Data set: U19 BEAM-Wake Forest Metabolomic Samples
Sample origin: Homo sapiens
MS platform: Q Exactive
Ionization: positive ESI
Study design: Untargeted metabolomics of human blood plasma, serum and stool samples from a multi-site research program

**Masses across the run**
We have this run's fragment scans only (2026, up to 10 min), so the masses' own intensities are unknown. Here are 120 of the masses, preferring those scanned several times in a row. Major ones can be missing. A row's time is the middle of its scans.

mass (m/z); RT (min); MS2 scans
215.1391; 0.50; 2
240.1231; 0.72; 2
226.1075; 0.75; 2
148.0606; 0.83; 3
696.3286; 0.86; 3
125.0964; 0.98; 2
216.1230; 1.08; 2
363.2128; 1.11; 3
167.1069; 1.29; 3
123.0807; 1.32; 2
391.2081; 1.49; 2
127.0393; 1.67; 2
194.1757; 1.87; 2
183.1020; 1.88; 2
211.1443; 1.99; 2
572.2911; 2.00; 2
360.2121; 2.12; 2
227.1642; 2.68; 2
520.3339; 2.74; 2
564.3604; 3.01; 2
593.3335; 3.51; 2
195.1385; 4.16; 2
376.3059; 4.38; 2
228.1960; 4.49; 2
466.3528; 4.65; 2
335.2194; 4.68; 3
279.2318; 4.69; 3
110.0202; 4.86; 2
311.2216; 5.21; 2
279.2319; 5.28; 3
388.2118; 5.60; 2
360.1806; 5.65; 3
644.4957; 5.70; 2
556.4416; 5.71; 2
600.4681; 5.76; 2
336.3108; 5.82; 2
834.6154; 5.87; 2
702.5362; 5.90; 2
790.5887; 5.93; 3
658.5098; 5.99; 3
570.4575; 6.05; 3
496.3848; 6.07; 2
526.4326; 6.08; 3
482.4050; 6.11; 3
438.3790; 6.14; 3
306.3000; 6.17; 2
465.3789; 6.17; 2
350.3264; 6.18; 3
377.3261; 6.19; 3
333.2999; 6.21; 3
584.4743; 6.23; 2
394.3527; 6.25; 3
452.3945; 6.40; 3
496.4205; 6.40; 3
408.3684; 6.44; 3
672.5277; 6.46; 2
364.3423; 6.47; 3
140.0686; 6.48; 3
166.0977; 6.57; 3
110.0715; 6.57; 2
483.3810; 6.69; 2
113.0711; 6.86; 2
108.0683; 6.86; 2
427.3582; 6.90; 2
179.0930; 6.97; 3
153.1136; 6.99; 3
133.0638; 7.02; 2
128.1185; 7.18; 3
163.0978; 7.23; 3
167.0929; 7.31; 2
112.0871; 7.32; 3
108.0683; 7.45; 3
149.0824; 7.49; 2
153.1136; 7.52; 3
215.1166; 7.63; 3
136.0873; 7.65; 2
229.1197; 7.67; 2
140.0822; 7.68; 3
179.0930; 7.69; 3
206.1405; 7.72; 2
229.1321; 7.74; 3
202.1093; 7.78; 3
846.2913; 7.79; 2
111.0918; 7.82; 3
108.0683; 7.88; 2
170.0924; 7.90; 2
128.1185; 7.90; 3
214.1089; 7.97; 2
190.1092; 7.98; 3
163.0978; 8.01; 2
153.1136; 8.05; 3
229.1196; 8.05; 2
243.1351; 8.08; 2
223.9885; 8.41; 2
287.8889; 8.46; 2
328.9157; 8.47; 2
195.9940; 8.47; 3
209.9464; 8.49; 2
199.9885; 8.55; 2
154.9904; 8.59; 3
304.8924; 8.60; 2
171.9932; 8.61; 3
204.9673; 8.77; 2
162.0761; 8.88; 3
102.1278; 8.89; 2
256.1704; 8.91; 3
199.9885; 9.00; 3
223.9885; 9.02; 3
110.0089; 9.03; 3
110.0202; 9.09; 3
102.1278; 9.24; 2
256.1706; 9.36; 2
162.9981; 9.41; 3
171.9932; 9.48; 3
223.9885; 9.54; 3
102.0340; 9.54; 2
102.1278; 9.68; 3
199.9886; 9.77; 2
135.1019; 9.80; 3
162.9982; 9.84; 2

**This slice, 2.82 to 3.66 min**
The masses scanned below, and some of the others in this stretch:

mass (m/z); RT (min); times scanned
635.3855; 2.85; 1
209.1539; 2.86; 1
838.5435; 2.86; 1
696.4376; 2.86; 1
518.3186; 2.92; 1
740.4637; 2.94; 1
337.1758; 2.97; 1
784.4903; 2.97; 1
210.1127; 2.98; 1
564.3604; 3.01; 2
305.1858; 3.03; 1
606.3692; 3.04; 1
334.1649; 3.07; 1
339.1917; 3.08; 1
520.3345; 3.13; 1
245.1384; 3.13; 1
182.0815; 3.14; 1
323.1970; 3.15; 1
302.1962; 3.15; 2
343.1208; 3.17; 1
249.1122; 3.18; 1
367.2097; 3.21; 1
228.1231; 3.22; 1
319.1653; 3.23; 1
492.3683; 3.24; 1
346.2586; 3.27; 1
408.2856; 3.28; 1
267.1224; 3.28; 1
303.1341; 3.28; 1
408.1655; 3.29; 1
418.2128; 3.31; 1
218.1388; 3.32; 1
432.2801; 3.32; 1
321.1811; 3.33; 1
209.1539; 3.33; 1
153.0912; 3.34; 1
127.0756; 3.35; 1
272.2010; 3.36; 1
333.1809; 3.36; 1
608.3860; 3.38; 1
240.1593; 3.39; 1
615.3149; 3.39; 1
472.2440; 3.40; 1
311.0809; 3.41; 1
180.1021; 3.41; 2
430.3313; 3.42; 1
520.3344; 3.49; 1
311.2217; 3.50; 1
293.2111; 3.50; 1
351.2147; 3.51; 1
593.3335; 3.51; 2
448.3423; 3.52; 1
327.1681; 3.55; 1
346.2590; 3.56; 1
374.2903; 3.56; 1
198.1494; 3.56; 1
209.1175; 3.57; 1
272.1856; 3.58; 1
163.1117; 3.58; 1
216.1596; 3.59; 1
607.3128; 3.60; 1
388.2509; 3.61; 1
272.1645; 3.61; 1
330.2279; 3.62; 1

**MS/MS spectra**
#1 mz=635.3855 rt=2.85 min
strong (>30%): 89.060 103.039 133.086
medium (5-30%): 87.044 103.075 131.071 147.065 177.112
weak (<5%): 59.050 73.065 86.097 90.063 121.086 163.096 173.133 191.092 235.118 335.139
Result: [M+H]+ of C28H58O15, probably HO-PEG14-OH, OCCOCCOCCOCCOCCOCCOCCOCCOCCOCCOCCOCCOCCOCCO. Class: Organooxygen compounds.
Peak assignments:
  m/z 235.118 C10H19O6+
  m/z 177.112 C8H17O4+
  m/z 147.065 C6H11O4+
  m/z 133.086 C6H13O3+
  m/z 131.071 C6H11O3+
  m/z 103.075 C5H11O2+
  m/z 103.039 C4H7O3+
  m/z 89.060 C4H9O2+
  m/z 87.044 C4H7O2+
  m/z 73.065 C4H9O+
  m/z 59.050 C3H7O+
Chance of each structure for C28H58O15 [M+H]+:
  HO-PEG14-OH, OCCOCCOCCOCCOCCOCCOCCOCCOCCOCCOCCOCCOCCOCCO: 75%
  not listed: 25%

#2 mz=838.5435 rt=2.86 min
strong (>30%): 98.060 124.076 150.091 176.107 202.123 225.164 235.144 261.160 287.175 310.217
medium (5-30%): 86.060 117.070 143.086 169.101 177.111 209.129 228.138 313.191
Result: Low-mass fragments fit 169.101 C13H13+, 150.091 C9H12NO+, 143.086 C11H11+, 124.076 C7H10NO+, 117.070 C9H9+, 98.060 C5H8NO+, 86.060 C4H8NO+.

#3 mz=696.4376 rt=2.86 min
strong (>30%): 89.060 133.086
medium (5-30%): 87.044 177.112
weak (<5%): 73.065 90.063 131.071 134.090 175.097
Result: [M+NH4]+ of C30H62O16, probably HO-PEG15-OH, OCCOCCOCCOCCOCCOCCOCCOCCOCCOCCOCCOCCOCCOCCOCCO. Class: Organooxygen compounds.
Peak assignments:
  m/z 177.112 C8H17O4+
  m/z 133.086 C6H13O3+
  m/z 89.060 C4H9O2+
  m/z 87.044 C4H7O2+
Chance of each structure for C30H62O16 [M+NH4]+:
  HO-PEG15-OH, OCCOCCOCCOCCOCCOCCOCCOCCOCCOCCOCCOCCOCCOCCOCCO: 89%
  not listed: 11%

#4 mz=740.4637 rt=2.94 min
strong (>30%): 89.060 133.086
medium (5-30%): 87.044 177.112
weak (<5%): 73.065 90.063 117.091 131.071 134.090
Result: [M+NH4]+ of C32H66O17, probably HO-PEG16-OH, OCCOCCOCCOCCOCCOCCOCCOCCOCCOCCOCCOCCOCCOCCOCCOCCO. Class: Organooxygen compounds.
Peak assignments:
  m/z 177.112 C8H17O4+
  m/z 133.086 C6H13O3+
  m/z 131.071 C6H11O3+
  m/z 89.060 C4H9O2+
  m/z 87.044 C4H7O2+
Chance of each structure for C32H66O17 [M+NH4]+:
  HO-PEG16-OH, OCCOCCOCCOCCOCCOCCOCCOCCOCCOCCOCCOCCOCCOCCOCCOCCO: 84%
  not listed: 16%

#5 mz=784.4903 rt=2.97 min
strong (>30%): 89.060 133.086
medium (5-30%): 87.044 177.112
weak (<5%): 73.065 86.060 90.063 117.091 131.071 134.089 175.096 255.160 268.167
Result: [M+NH4]+ of C34H70O18, probably HO-PEG17-OH, OCCOCCOCCOCCOCCOCCOCCOCCOCCOCCOCCOCCOCCOCCOCCOCCOCCO. Class: Organooxygen compounds.
Peak assignments:
  m/z 177.112 C8H17O4+
  m/z 133.086 C6H13O3+
  m/z 89.060 C4H9O2+
  m/z 87.044 C4H7O2+
Chance of each structure for C34H70O18 [M+NH4]+:
  HO-PEG17-OH, OCCOCCOCCOCCOCCOCCOCCOCCOCCOCCOCCOCCOCCOCCOCCOCCOCCO: 87%
  not listed: 13%

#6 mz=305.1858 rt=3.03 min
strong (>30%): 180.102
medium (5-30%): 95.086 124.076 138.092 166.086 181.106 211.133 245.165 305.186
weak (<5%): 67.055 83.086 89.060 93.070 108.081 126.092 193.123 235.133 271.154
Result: The ion is C17H25N2O3+. A better scan would help confirm this.
Peak assignments:
  m/z 305.186 C17H25N2O3+ (precursor)
  m/z 245.165 C15H21N2O+ loss of C2H4O2
  m/z 211.133 C12H19O3+ loss of C5H6N2
  m/z 180.102 C10H14NO2+ loss of C7H11NO
  m/z 166.086 C9H12NO2+ loss of C8H13NO
  m/z 138.092 C8H12NO+ loss of C9H13NO2
  m/z 124.076 C7H10NO+ loss of C10H15NO2
  m/z 95.086 C7H11+

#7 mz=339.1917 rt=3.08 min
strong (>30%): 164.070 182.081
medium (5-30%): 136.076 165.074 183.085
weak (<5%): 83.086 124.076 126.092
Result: Tentative composition C17H27N2O5+. Another ion of the same compound would help confirm this.
Peak assignments:
  m/z 182.081 C9H12NO3+ loss of C8H15NO2
  m/z 164.070 C9H10NO2+ loss of C8H17NO3
  m/z 136.076 C8H10NO+
  m/z 126.092 C7H12NO+

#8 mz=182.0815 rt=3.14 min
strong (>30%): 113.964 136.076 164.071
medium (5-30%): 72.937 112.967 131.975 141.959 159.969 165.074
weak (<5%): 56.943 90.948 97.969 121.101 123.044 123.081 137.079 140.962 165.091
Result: Tentative composition C9H12NO3+. Some main peaks are unassigned, so the spectrum may be mixed.

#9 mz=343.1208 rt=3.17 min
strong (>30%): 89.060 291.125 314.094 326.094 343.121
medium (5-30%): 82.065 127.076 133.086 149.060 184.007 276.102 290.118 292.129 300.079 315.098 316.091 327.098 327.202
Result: Ion C19H20ClN2O2+, likely [M+H]+ of C19H19ClN2O2; structure open.
Peak assignments:
  m/z 343.121 C19H20ClN2O2+ (precursor)
  m/z 326.094 C19H17ClNO2+ loss of NH3
  m/z 314.094 C18H17ClNO2+ loss of CH3N
  m/z 300.079 C17H15ClNO2+ loss of C2H5N
  m/z 290.118 C16H19ClN2O+•
  m/z 276.102 C15H17ClN2O+•
  m/z 149.060 C9H9O2+ loss of C10H11ClN2
  m/z 127.076 C7H11O2+
  m/z 82.065 C5H8N+
Chance of each structure for C19H19ClN2O2 [M+H]+:
  COc1ccc(C2NCCc3c2[nH]c2ccc(Cl)cc32)cc1OC: 8%
  Oc1cnc2c(c1)CCc1cc(Cl)cc(O)c1C2=C1CCNCC1 (in silico): 3%
  Oc1cnc2c(c1)CCc1c(ccc(Cl)c1O)C2=C1CCNCC1 (in silico): 3%
  COc1ccc(OC)c(C2NCCc3c2[nH]c2ccc(Cl)cc32)c1: 3%
  not listed: 83%

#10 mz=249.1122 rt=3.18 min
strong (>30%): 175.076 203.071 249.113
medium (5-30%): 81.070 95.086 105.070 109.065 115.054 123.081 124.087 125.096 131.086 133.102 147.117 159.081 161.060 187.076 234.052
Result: Ion C14H17O4+, likely [M+H]+ of C14H16O4; structure open.
Peak assignments:
  m/z 249.113 C14H17O4+ (precursor)
  m/z 203.071 C12H11O3+ loss of C2H6O
  m/z 187.076 C12H11O2+ loss of C2H6O2
  m/z 175.076 C11H11O2+ loss of C3H6O2
  m/z 161.060 C10H9O2+ loss of C4H8O2
  m/z 159.081 C11H11O+ loss of C3H6O3
  m/z 147.117 C11H15+ loss of C3H2O4
  m/z 133.102 C10H13+ loss of C4H4O4
  m/z 131.086 C10H11+ loss of C4H6O4
  m/z 125.096 C8H13O+ loss of C6H4O3
  m/z 123.081 C8H11O+ loss of C6H6O3
  m/z 115.054 C9H7+ loss of C5H10O4
  m/z 109.065 C7H9O+ loss of C7H8O3
  m/z 105.070 C8H9+ loss of C6H8O4
  m/z 95.086 C7H11+ loss of C7H6O4
  m/z 81.070 C6H9+ loss of C8H8O4

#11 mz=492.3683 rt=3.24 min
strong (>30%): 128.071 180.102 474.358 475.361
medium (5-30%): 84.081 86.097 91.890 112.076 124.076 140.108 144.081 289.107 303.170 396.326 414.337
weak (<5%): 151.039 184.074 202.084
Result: Tentative composition C29H50NO5+.
Peak assignments:
  m/z 474.358 C29H48NO4+ loss of H2O
  m/z 414.337 C27H44NO2+ loss of C2H6O3
  m/z 396.326 C27H42NO+
  m/z 180.102 C10H14NO2+
  m/z 151.039 C8H7O3+
  m/z 144.081 C10H10N+
  m/z 140.108 C8H14NO+
  m/z 128.071 C6H10NO2+
  m/z 124.076 C7H10NO+
  m/z 112.076 C6H10NO+
  m/z 86.097 C5H12N+
  m/z 84.081 C5H10N+

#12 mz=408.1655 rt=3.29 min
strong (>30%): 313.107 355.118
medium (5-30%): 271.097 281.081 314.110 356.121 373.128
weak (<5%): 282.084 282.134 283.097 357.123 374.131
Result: [M+NH4]+ of C20H22O8; best candidate, uncertain: COc1cc(CCC(=O)O)cc(-c2cc(CCC(=O)O)cc(OC)c2O)c1O.
Peak assignments:
  m/z 373.128 C20H21O7+ loss of H2O + NH3
  m/z 355.118 C20H19O6+ loss of 2 H2O + NH3
  m/z 313.107 C18H17O5+
  m/z 281.081 C17H13O4+
  m/z 271.097 C16H15O4+ loss of C4H11NO4
Chance of each structure for C20H22O8 [M+NH4]+:
  COc1cc(CCC(=O)O)cc(-c2cc(CCC(=O)O)cc(OC)c2O)c1O: 64%
  not listed: 36%

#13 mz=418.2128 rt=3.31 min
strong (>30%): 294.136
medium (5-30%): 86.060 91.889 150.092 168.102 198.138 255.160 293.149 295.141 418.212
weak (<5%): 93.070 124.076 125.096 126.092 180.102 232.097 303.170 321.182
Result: Low-mass fragments fit 150.092 C9H12NO+, 86.060 C4H8NO+. Formula candidates: C25H28N3O3+ 0.41.

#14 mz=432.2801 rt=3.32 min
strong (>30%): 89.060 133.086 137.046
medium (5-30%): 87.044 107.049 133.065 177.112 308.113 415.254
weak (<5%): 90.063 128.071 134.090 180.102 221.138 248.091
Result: [M+NH4]+ of C18H38O10, probably Nonaethylene glycol, OCCOCCOCCOCCOCCOCCOCCOCCOCCO.
Peak assignments:
  m/z 415.254 C18H39O10+ loss of NH3
  m/z 180.102 C10H14NO2+
  m/z 177.112 C8H17O4+
  m/z 133.086 C6H13O3+
  m/z 133.065 C9H9O+
  m/z 107.049 C7H7O+
  m/z 89.060 C4H9O2+
  m/z 87.044 C4H7O2+
Chance of each structure for C18H38O10 [M+NH4]+:
  Nonaethylene glycol, OCCOCCOCCOCCOCCOCCOCCOCCOCCO: 83%
  not listed: 17%

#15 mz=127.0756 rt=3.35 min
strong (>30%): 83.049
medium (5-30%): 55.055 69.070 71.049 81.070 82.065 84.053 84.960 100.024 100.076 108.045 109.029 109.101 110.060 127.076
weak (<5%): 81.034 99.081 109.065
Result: The ion is C7H11O2+. A better scan would help confirm this.
Peak assignments:
  m/z 127.076 C7H11O2+ (precursor)
  m/z 109.065 C7H9O+ loss of H2O
  m/z 99.081 C6H11O+ loss of CO
  m/z 83.049 C5H7O+ loss of C2H4O
  m/z 81.070 C6H9+ loss of CH2O2
  m/z 81.034 C5H5O+ loss of C2H6O
  m/z 71.049 C4H7O+ loss of C3H4O
  m/z 69.070 C5H9+ loss of C2H2O2
  m/z 55.055 C4H7+ loss of C3H4O2
Chance of each structure for C7H10O2 [M+H]+:
  5-methyl-3-oxohex-4-enal, CC(C)=CC(=O)CC=O: 15%
  ethenyl 3-methylbut-2-enoate, C=COC(=O)C=C(C)C: 7%
  not listed: 78%

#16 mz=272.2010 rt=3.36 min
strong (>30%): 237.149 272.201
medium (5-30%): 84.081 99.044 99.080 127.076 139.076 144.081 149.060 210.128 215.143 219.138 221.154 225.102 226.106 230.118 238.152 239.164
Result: Low-mass fragments fit 144.081 C10H10N+, 99.080 C6H11O+, 84.081 C5H10N+.

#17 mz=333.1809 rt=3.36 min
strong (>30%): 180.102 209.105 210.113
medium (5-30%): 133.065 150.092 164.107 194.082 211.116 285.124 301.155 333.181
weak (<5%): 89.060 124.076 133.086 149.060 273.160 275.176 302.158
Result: Tentative composition C18H25N2O4+.
Peak assignments:
  m/z 333.181 C18H25N2O4+ (precursor)
  m/z 301.155 C17H21N2O3+ loss of CH4O
  m/z 285.124 C16H17N2O3+
  m/z 275.176 C16H23N2O2+ loss of C2H2O2
  m/z 210.113 C11H16NO3+ loss of C7H9NO
  m/z 209.105 C11H15NO3+•
  m/z 194.082 C10H12NO3+ loss of C8H13NO
  m/z 180.102 C10H14NO2+ loss of C8H11NO2
  m/z 164.107 C10H14NO+ loss of C8H11NO3
  m/z 150.092 C9H12NO+ loss of C9H13NO3
  m/z 133.065 C9H9O+

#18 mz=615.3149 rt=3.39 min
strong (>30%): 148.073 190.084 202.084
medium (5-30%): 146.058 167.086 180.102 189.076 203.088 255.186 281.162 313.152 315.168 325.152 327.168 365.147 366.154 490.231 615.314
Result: [M+Na]+ of C33H44N4O6; best candidate, uncertain: Urobilinogen, CCC1=C(C)C(Cc2[nH]c(Cc3[nH]c(CC4NC(=O)C(C)=C4CC)c(C)c3CCC(=O)O)c(CCC(=O)O)c2C)NC1=O. Class: Tetrapyrroles and derivatives.
Peak assignments:
  m/z 615.314 C33H44N4NaO6+ (precursor)
  m/z 490.231 C26H33N3NaO5+ loss of C7H11NO
  m/z 366.154 C16H22N4O6+•
  m/z 365.147 C19H22N2NaO4+
  m/z 327.168 C17H24N2NaO3+
  m/z 325.152 C17H22N2NaO3+
  m/z 315.168 C16H24N2NaO3+
  m/z 313.152 C16H22N2NaO3+
  m/z 281.162 C16H22N2NaO+
  m/z 255.186 C17H23N2+
  m/z 202.084 C10H13NNaO2+
  m/z 190.084 C9H13NNaO2+
  m/z 180.102 C10H14NO2+
  m/z 167.086 C13H11+
  m/z 148.073 C7H11NNaO+
  m/z 146.058 C7H9NNaO+
Chance of each structure for C33H44N4O6 [M+Na]+:
  Urobilinogen, CCC1=C(C)C(Cc2[nH]c(Cc3[nH]c(CC4NC(=O)C(C)=C4CC)c(C)c3CCC(=O)O)c(CCC(=O)O)c2C)NC1=O: 63%
  CCC1=C(C)C(Cc2[nH]c(Cc3[nH]c(CC4NC(=O)C(CC)=C4C)c(C)c3CCC(=O)O)c(CCC(=O)O)c2C)NC1=O: 4%
  not listed: 33%

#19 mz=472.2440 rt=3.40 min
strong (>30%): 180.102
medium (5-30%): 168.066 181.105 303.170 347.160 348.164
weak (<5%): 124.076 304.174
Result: Ion C25H34N3O6+, likely [M+H]+ of C25H33N3O6; structure open. A better scan would help confirm this.
Peak assignments:
  m/z 347.160 C18H23N2O5+ loss of C7H11NO
  m/z 303.170 C17H23N2O3+ loss of C8H11NO3
  m/z 180.102 C10H14NO2+
  m/z 168.066 C8H10NO3+
  m/z 124.076 C7H10NO+

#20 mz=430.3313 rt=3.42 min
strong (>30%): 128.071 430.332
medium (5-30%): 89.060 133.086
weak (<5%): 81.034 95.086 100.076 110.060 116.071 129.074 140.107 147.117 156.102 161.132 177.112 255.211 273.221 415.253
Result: Ion C27H44NO3+, likely [M+H]+ of C27H43NO3; structure open.
Peak assignments:
  m/z 430.332 C27H44NO3+ (precursor)
  m/z 273.221 C19H29O+ loss of C8H15NO2
  m/z 255.211 C19H27+ loss of C8H17NO3
  m/z 161.132 C12H17+
  m/z 156.102 C8H14NO2+
  m/z 140.107 C8H14NO+
  m/z 128.071 C6H10NO2+
  m/z 100.076 C5H10NO+
  m/z 95.086 C7H11+
  m/z 81.034 C5H5O+

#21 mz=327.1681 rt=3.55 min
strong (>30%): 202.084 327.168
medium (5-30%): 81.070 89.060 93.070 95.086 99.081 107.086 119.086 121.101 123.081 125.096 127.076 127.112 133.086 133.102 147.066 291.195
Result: Tentative composition C17H24N2NaO3+. Another ion of the same compound would help confirm this.
Peak assignments:
  m/z 327.168 C17H24N2NaO3+ (precursor)
  m/z 202.084 C10H13NNaO2+ loss of C7H11NO
  m/z 133.102 C10H13+ loss of C7H11N2NaO3
  m/z 127.112 C8H15O+
  m/z 127.076 C7H11O2+
  m/z 125.096 C8H13O+
  m/z 123.081 C8H11O+
  m/z 121.101 C9H13+
  m/z 119.086 C9H11+
  m/z 107.086 C8H11+
  m/z 99.081 C6H11O+
  m/z 95.086 C7H11+
  m/z 93.070 C7H9+
  m/z 81.070 C6H9+

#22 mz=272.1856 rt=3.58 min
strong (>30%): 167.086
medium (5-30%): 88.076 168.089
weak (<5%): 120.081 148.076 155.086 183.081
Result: Tentative composition C14H26NO4+. Some main peaks are unassigned, so the spectrum may be mixed.

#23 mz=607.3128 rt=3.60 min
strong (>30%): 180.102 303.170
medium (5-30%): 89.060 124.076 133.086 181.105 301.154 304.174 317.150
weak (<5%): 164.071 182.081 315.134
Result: Tentative composition C33H43N4O7+.
Peak assignments:
  m/z 317.150 C17H21N2O4+
  m/z 303.170 C17H23N2O3+
  m/z 301.154 C17H21N2O3+
  m/z 180.102 C10H14NO2+
  m/z 124.076 C7H10NO+

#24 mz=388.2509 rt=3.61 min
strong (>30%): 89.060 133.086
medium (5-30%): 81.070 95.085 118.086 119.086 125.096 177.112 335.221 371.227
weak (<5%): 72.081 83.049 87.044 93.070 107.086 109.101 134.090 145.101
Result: Formula candidates: C20H38NO4S+ 0.71. Assuming C20H38NO4S+: fragments: 371.227 C20H35O4S+, 145.101 C11H13+, 125.096 C8H13O+, 119.086 C9H11+, 109.101 C8H13+, 107.086 C8H11+, 95.085 C7H11+, 93.070 C7H9+, 87.044 C4H7O2+, 83.049 C5H7O+, 81.070 C6H9+.

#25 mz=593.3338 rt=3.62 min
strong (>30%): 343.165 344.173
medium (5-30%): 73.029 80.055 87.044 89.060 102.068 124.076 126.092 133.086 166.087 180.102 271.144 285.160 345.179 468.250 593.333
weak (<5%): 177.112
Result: Ion C33H45N4O6+, likely [M+H]+ of C33H44N4O6; structure open. Class: Tetrapyrroles and derivatives.
Peak assignments:
  m/z 593.333 C33H45N4O6+ (precursor)
  m/z 468.250 C26H34N3O5+ loss of C7H11NO
  m/z 344.173 C19H24N2O4+•
  m/z 343.165 C19H23N2O4+
  m/z 285.160 C17H21N2O2+
  m/z 271.144 C16H19N2O2+
  m/z 180.102 C10H14NO2+
  m/z 166.087 C9H12NO2+
  m/z 126.092 C7H12NO+
  m/z 124.076 C7H10NO+
  m/z 87.044 C4H7O2+
  m/z 73.029 C3H5O2+
Chance of each structure for C33H44N4O6 [M+H]+:
  Urobilinogen, CCC1=C(C)C(Cc2[nH]c(Cc3[nH]c(CC4NC(=O)C(C)=C4CC)c(C)c3CCC(=O)O)c(CCC(=O)O)c2C)NC1=O: 48%
  CCC=C(C)C(Cc1[nH]c(C=C2N=C(CC3NC(=O)C(C)=C3CC)C(C)=C2CCC(=O)O)c(CCC(=O)O)c1C)NC=O: 4%
  not listed: 48%

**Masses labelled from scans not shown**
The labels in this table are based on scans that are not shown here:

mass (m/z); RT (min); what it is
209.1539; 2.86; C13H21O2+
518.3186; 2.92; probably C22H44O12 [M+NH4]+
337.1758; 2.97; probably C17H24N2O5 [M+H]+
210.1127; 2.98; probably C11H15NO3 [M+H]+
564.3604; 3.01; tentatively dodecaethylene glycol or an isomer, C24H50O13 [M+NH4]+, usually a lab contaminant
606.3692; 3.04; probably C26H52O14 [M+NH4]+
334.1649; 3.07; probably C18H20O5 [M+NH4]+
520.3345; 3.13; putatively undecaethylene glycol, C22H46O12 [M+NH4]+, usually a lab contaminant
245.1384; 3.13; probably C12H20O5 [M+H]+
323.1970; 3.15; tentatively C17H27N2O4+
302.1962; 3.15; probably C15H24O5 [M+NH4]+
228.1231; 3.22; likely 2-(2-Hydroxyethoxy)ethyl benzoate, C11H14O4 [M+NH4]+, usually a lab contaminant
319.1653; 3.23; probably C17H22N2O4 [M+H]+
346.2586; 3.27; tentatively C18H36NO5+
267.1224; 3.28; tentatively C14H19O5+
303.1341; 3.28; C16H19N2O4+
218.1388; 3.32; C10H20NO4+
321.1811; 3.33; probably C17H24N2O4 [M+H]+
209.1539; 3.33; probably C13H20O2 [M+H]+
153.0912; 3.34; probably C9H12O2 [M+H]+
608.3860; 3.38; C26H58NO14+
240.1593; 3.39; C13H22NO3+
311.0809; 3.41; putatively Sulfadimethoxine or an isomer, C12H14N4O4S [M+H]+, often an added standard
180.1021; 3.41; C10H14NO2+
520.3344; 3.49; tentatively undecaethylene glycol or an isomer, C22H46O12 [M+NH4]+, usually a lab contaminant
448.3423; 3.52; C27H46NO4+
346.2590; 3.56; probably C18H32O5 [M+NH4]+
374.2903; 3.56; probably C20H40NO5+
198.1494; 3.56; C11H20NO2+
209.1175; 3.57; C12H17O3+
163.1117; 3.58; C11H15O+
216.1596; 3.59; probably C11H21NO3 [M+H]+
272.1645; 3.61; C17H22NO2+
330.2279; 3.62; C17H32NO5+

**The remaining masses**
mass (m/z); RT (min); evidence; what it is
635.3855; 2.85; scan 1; likely HO-PEG14-OH, C28H58O15 [M+H]+, usually a lab contaminant
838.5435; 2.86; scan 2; unknown
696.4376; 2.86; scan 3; likely HO-PEG15-OH, C30H62O16 [M+NH4]+, usually a lab contaminant
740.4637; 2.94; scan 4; likely HO-PEG16-OH, C32H66O17 [M+NH4]+, usually a lab contaminant
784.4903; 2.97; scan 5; likely HO-PEG17-OH, C34H70O18 [M+NH4]+, usually a lab contaminant
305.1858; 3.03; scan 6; probably C17H25N2O3+
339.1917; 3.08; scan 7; tentatively C17H27N2O5+
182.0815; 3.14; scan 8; tentatively C9H12NO3+ (the spectrum may be mixed)
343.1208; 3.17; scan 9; probably C19H19ClN2O2 [M+H]+
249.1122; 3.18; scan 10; probably C14H16O4 [M+H]+
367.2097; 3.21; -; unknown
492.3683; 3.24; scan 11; tentatively C29H50NO5+
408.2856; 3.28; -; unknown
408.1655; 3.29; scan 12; tentatively COc1cc(CCC(=O)O)cc(-c2cc(CCC(=O)O)cc(OC)c2O)c1O, C20H22O8 [M+NH4]+
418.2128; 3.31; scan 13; unknown
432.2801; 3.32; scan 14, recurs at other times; likely Nonaethylene glycol, C18H38O10 [M+NH4]+, usually a lab contaminant (perhaps background, or a peak's tail)
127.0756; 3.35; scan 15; probably C7H11O2+
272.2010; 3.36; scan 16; unknown
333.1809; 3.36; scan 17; tentatively C18H25N2O4+
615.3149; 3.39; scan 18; tentatively Urobilinogen, C33H44N4O6 [M+Na]+
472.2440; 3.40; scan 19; probably C25H33N3O6 [M+H]+
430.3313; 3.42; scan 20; probably C27H43NO3 [M+H]+
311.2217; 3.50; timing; probably [M+H-H2O]+ of the molecule that gives 346.2590 (C18H32O5)
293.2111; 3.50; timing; probably [M+H-2H2O]+ of the molecule that gives 346.2590 (C18H32O5)
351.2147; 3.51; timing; probably [M+Na]+ of the molecule that gives 346.2590 (C18H32O5)
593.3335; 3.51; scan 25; probably C33H44N4O6 [M+H]+
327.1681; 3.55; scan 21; tentatively C17H24N2NaO3+
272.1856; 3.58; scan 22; tentatively C14H26NO4+ (the spectrum may be mixed)
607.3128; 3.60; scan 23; tentatively C33H43N4O7+
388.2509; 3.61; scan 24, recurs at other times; unknown (perhaps background, or a peak's tail)

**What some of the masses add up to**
- At 3.56 min, 4 masses probably come from one molecule, C18H32O5: 346.2590 [M+NH4]+, 351.2147 [M+Na]+, 311.2217 [M+H-H2O]+ and 293.2111 [M+H-2H2O]+.